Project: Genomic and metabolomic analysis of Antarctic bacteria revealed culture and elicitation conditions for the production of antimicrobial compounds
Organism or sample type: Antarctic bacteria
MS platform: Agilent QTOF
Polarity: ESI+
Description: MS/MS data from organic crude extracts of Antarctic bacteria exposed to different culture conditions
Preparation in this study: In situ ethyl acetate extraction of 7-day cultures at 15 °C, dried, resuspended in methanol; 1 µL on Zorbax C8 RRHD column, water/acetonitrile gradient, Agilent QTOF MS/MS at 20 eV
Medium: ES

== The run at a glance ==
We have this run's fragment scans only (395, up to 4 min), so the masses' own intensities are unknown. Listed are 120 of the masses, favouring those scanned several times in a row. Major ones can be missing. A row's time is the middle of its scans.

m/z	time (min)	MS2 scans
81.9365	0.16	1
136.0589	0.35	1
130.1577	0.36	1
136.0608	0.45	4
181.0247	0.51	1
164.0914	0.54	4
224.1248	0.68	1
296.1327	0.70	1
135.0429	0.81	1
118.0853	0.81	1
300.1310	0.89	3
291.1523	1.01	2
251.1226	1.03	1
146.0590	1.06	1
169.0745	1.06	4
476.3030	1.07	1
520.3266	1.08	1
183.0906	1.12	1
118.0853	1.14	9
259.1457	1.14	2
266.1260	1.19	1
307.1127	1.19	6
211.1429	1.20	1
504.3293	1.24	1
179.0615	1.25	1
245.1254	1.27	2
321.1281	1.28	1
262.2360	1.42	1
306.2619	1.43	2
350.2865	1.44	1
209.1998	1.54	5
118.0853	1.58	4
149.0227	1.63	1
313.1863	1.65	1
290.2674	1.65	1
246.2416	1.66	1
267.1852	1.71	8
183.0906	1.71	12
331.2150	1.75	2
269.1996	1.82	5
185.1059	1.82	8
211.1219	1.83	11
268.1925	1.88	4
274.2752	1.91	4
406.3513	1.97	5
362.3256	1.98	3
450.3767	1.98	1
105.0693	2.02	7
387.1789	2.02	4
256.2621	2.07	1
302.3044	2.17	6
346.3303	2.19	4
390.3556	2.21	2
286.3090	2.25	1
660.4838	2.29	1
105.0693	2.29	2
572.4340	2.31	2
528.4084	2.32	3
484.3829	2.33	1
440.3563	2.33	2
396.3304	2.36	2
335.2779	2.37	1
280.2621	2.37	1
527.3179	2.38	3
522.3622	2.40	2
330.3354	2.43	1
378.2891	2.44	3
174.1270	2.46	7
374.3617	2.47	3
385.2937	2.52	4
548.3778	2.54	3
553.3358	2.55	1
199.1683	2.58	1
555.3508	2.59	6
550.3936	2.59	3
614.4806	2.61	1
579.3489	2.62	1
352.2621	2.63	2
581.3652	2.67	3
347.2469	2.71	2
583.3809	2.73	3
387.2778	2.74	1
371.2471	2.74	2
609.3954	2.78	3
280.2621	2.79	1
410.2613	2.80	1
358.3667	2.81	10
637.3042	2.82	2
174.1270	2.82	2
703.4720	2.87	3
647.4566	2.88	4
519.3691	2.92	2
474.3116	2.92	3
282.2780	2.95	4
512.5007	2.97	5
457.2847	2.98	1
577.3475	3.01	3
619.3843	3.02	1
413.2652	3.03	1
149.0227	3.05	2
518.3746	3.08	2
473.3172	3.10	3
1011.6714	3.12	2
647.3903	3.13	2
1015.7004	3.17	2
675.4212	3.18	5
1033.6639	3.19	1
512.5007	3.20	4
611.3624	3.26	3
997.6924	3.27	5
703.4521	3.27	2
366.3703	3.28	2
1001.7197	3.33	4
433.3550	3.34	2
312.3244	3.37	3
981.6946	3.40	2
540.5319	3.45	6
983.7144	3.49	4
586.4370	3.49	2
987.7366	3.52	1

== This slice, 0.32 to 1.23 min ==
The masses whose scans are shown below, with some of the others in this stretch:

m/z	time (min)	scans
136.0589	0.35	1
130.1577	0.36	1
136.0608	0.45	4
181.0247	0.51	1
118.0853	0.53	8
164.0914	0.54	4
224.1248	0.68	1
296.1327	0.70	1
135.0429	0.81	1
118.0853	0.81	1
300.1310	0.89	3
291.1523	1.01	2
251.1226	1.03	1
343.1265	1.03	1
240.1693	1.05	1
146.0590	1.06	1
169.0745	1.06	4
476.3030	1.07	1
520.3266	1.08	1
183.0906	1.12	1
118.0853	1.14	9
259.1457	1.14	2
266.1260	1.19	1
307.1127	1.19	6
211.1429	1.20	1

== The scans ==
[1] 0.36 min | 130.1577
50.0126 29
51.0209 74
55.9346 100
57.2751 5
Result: Best ion formula, uncertain: C8H20N+. This scan alone may not settle the call. Some main peaks are unassigned, so the spectrum may be mixed.

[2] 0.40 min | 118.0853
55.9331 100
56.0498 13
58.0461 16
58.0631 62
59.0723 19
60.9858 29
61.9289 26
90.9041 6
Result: Ion formula C5H12NO2+; adduct and structure open. This scan alone may not settle the call. Some main peaks are unassigned, so the spectrum may be mixed.

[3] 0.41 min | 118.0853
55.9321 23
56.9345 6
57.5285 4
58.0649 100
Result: Ion formula C5H12NO2+; adduct and structure open.
Fragment ions: 58.0649 = C3H8N+ loss of C2H4O2

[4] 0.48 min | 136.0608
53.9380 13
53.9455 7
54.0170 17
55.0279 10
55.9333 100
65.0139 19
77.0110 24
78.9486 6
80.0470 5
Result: Best ion formula, uncertain: C5H6N5+. Some main peaks are unassigned, so the spectrum may be mixed.

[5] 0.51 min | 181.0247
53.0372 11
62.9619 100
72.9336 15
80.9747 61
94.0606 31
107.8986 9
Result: Likely inorganic or metal-containing ion.

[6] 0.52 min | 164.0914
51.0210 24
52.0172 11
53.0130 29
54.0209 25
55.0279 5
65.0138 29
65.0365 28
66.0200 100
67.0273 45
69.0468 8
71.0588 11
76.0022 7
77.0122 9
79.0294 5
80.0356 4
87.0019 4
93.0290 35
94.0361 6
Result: Likely 6-dimethylaminopurine, CN(C)c1ncnc2nc[nH]c12 (C7H9N5, [M+H]+).
Fragment ions: 52.0172 = C3H2N+ | 53.0130 = C2HN2+ | 55.0279 = C2H3N2+ | 65.0138 = C3HN2+ loss of C4H9N3 | 67.0273 = C3H3N2+ loss of C4H7N3 | 71.0588 = C3H7N2+ loss of C4H3N3 | 77.0122 = C4HN2+ loss of C3H9N3 | 79.0294 = C4H3N2+ loss of C3H7N3
Chance of each structure for C7H9N5 [M+H]+: 0.85 6-dimethylaminopurine, CN(C)c1ncnc2nc[nH]c12 | 0.15 none of these

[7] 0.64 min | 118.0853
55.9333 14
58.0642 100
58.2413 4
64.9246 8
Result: Ion formula C5H12NO2+; adduct and structure open.
Fragment ions: 58.0642 = C3H8N+ loss of C2H4O2

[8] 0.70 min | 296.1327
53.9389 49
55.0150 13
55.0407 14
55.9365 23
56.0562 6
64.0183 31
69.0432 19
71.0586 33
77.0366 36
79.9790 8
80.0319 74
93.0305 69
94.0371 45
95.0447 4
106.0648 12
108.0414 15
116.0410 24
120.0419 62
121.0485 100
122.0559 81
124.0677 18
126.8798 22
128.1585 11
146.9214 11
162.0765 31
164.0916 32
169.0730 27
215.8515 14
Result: Tentatively N6,N6-Dimethyladenosine, CN(C)c1ncnc2c1ncn2C1OC(CO)C(O)C1O (C12H17N5O4, [M+H]+). Class: Purine nucleosides.
Fragment ions: 64.0183 = C4H2N+ | 69.0432 = C3H5N2+ | 71.0586 = C3H7N2+ | 106.0648 = C7H8N+ | 121.0485 = C4H9O4+
Chance of each structure for C12H17N5O4 [M+H]+: 0.58 N6,N6-Dimethyladenosine, CN(C)c1ncnc2c1ncn2C1OC(CO)C(O)C1O | 0.42 none of these

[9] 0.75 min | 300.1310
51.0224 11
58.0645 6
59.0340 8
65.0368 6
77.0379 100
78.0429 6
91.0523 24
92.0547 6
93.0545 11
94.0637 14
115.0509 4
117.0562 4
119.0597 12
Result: Likely formula C16H17N3O3 ([M+H]+, ion C16H18N3O3+).
Fragment ions: 51.0224 = C4H3+ | 58.0645 = C3H8N+ | 65.0368 = C5H5+ | 77.0379 = C6H5+ | 91.0523 = C7H7+ | 93.0545 = C3H9O3+ | 94.0637 = C6H8N+ | 115.0509 = C4H7N2O2+ | 119.0597 = C7H7N2+

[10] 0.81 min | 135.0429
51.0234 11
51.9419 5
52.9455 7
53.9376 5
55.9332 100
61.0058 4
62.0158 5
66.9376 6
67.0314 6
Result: Best ion formula, uncertain: C8H7O2+. This ion alone may not settle the call. Some main peaks are unassigned, so the spectrum may be mixed.

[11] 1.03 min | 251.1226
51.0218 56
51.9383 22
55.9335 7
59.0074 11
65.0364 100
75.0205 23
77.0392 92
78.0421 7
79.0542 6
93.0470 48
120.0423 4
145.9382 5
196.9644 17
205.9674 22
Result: Fragments with one fitting formula: 79.0542 C6H7+, 77.0392 C6H5+. Formula: undetermined. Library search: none.

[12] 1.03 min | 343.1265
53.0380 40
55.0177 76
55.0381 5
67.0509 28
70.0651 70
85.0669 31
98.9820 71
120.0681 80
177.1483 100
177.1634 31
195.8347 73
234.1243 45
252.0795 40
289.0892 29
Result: Best ion formula, uncertain: C16H20N2NaO5+. This ion alone may not settle the call.
Fragment ions: 53.0380 = C4H5+ | 55.0177 = C3H3O+ | 70.0651 = C4H8N+ | 234.1243 = C15H17NNa+

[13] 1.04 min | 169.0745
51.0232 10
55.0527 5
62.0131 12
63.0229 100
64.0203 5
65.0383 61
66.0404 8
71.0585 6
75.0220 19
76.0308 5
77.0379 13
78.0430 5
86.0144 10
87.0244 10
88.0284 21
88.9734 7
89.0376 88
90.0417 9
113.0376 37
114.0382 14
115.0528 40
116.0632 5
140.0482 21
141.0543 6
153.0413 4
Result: Tentatively Norharman, c1ccc2c(c1)[nH]c1cnccc12 (C11H8N2, [M+H]+).
Fragment ions: 51.0232 = C4H3+ | 63.0229 = C5H3+ | 65.0383 = C5H5+ | 77.0379 = C6H5+ loss of C5H4N2 | 89.0376 = C7H5+ loss of C4H4N2 | 113.0376 = C9H5+ loss of C2H4N2 | 115.0528 = C9H7+ loss of C2H2N2 | 140.0482 = C10H6N+ loss of CH3N
Chance of each structure for C11H8N2 [M+H]+: 0.52 Norharman, c1ccc2c(c1)[nH]c1cnccc12 | 0.04 C1=Cc2c[nH]c3cccc(c23)C=N1 | 0.44 none of these

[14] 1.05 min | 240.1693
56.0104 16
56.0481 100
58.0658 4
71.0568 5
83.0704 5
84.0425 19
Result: Best ion formula, uncertain: C12H22N3O2+. This scan alone may not settle the call.
Fragment ions: 56.0481 = C3H6N+ | 58.0658 = C3H8N+ | 84.0425 = C4H6NO+

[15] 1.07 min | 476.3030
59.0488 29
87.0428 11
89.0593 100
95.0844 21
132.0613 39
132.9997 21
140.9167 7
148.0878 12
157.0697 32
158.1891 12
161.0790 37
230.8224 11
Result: Best ion formula, uncertain: C20H46NO11+.
Fragment ions: 59.0488 = C3H7O+ | 87.0428 = C4H7O2+ | 89.0593 = C4H9O2+ | 95.0844 = C7H11+ | 158.1891 = C10H24N+ | 161.0790 = C7H13O4+

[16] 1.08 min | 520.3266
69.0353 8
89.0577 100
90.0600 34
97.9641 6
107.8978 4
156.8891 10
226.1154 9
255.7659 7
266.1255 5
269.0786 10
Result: Best ion formula, uncertain: C22H50NO12+. Some main peaks are unassigned, so the spectrum may be mixed.

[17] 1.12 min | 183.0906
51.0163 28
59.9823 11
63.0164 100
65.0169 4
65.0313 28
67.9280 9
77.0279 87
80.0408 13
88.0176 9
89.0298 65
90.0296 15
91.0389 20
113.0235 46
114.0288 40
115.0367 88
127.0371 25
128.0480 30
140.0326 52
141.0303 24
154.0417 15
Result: Best ion formula, uncertain: C12H11N2+. This scan alone may not settle the call. Some main peaks are unassigned, so the spectrum may be mixed.

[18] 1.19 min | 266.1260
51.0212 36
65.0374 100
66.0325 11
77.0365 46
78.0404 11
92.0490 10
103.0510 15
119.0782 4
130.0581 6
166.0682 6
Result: Likely formula C16H15N3O ([M+H]+, ion C16H16N3O+).
Fragment ions: 51.0212 = C4H3+ | 65.0374 = C5H5+ | 66.0325 = C4H4N+ | 92.0490 = C6H6N+

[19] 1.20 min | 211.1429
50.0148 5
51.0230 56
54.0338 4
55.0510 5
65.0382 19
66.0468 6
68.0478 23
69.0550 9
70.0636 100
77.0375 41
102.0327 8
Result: [M+H]+ of C11H18N2O2; a weak lead is Cyclo(proline-leucine), CC(C)CC1NC(=O)C2CCCN2C1=O or something close to it.
Fragment ions: 51.0230 = C4H3+ | 54.0338 = C3H4N+ | 65.0382 = C5H5+ | 68.0478 = C4H6N+ | 70.0636 = C4H8N+ | 77.0375 = C6H5+ | 102.0327 = C7H4N+

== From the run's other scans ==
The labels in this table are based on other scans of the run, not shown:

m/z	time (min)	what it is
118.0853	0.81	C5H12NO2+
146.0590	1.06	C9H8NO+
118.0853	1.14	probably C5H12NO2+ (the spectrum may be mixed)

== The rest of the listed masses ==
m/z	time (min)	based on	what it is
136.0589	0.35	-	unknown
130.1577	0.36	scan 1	tentatively C8H20N+ (the spectrum may be mixed)
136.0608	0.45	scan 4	tentatively C5H6N5+ (the spectrum may be mixed)
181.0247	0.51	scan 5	probably an inorganic or metal-containing ion
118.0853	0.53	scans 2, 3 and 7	probably C5H12NO2+ (the spectrum may be mixed)
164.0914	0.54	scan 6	likely 6-dimethylaminopurine, C7H9N5 [M+H]+
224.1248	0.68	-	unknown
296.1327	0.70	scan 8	tentatively N6,N6-Dimethyladenosine, C12H17N5O4 [M+H]+
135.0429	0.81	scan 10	tentatively C8H7O2+ (the spectrum may be mixed)
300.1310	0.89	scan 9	probably C16H17N3O3 [M+H]+
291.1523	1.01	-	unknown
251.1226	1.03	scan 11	unknown
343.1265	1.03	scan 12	tentatively C16H20N2NaO5+
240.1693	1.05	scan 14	tentatively C12H22N3O2+
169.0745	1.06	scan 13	tentatively Norharman, C11H8N2 [M+H]+
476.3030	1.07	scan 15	tentatively C20H46NO11+
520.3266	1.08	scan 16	tentatively C22H50NO12+ (the spectrum may be mixed)
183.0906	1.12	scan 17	tentatively C12H11N2+ (the spectrum may be mixed)
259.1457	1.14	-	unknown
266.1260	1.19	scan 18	probably C16H15N3O [M+H]+
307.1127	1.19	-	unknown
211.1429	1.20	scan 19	tentatively Cyclo(proline-leucine) or an isomer, C11H18N2O2 [M+H]+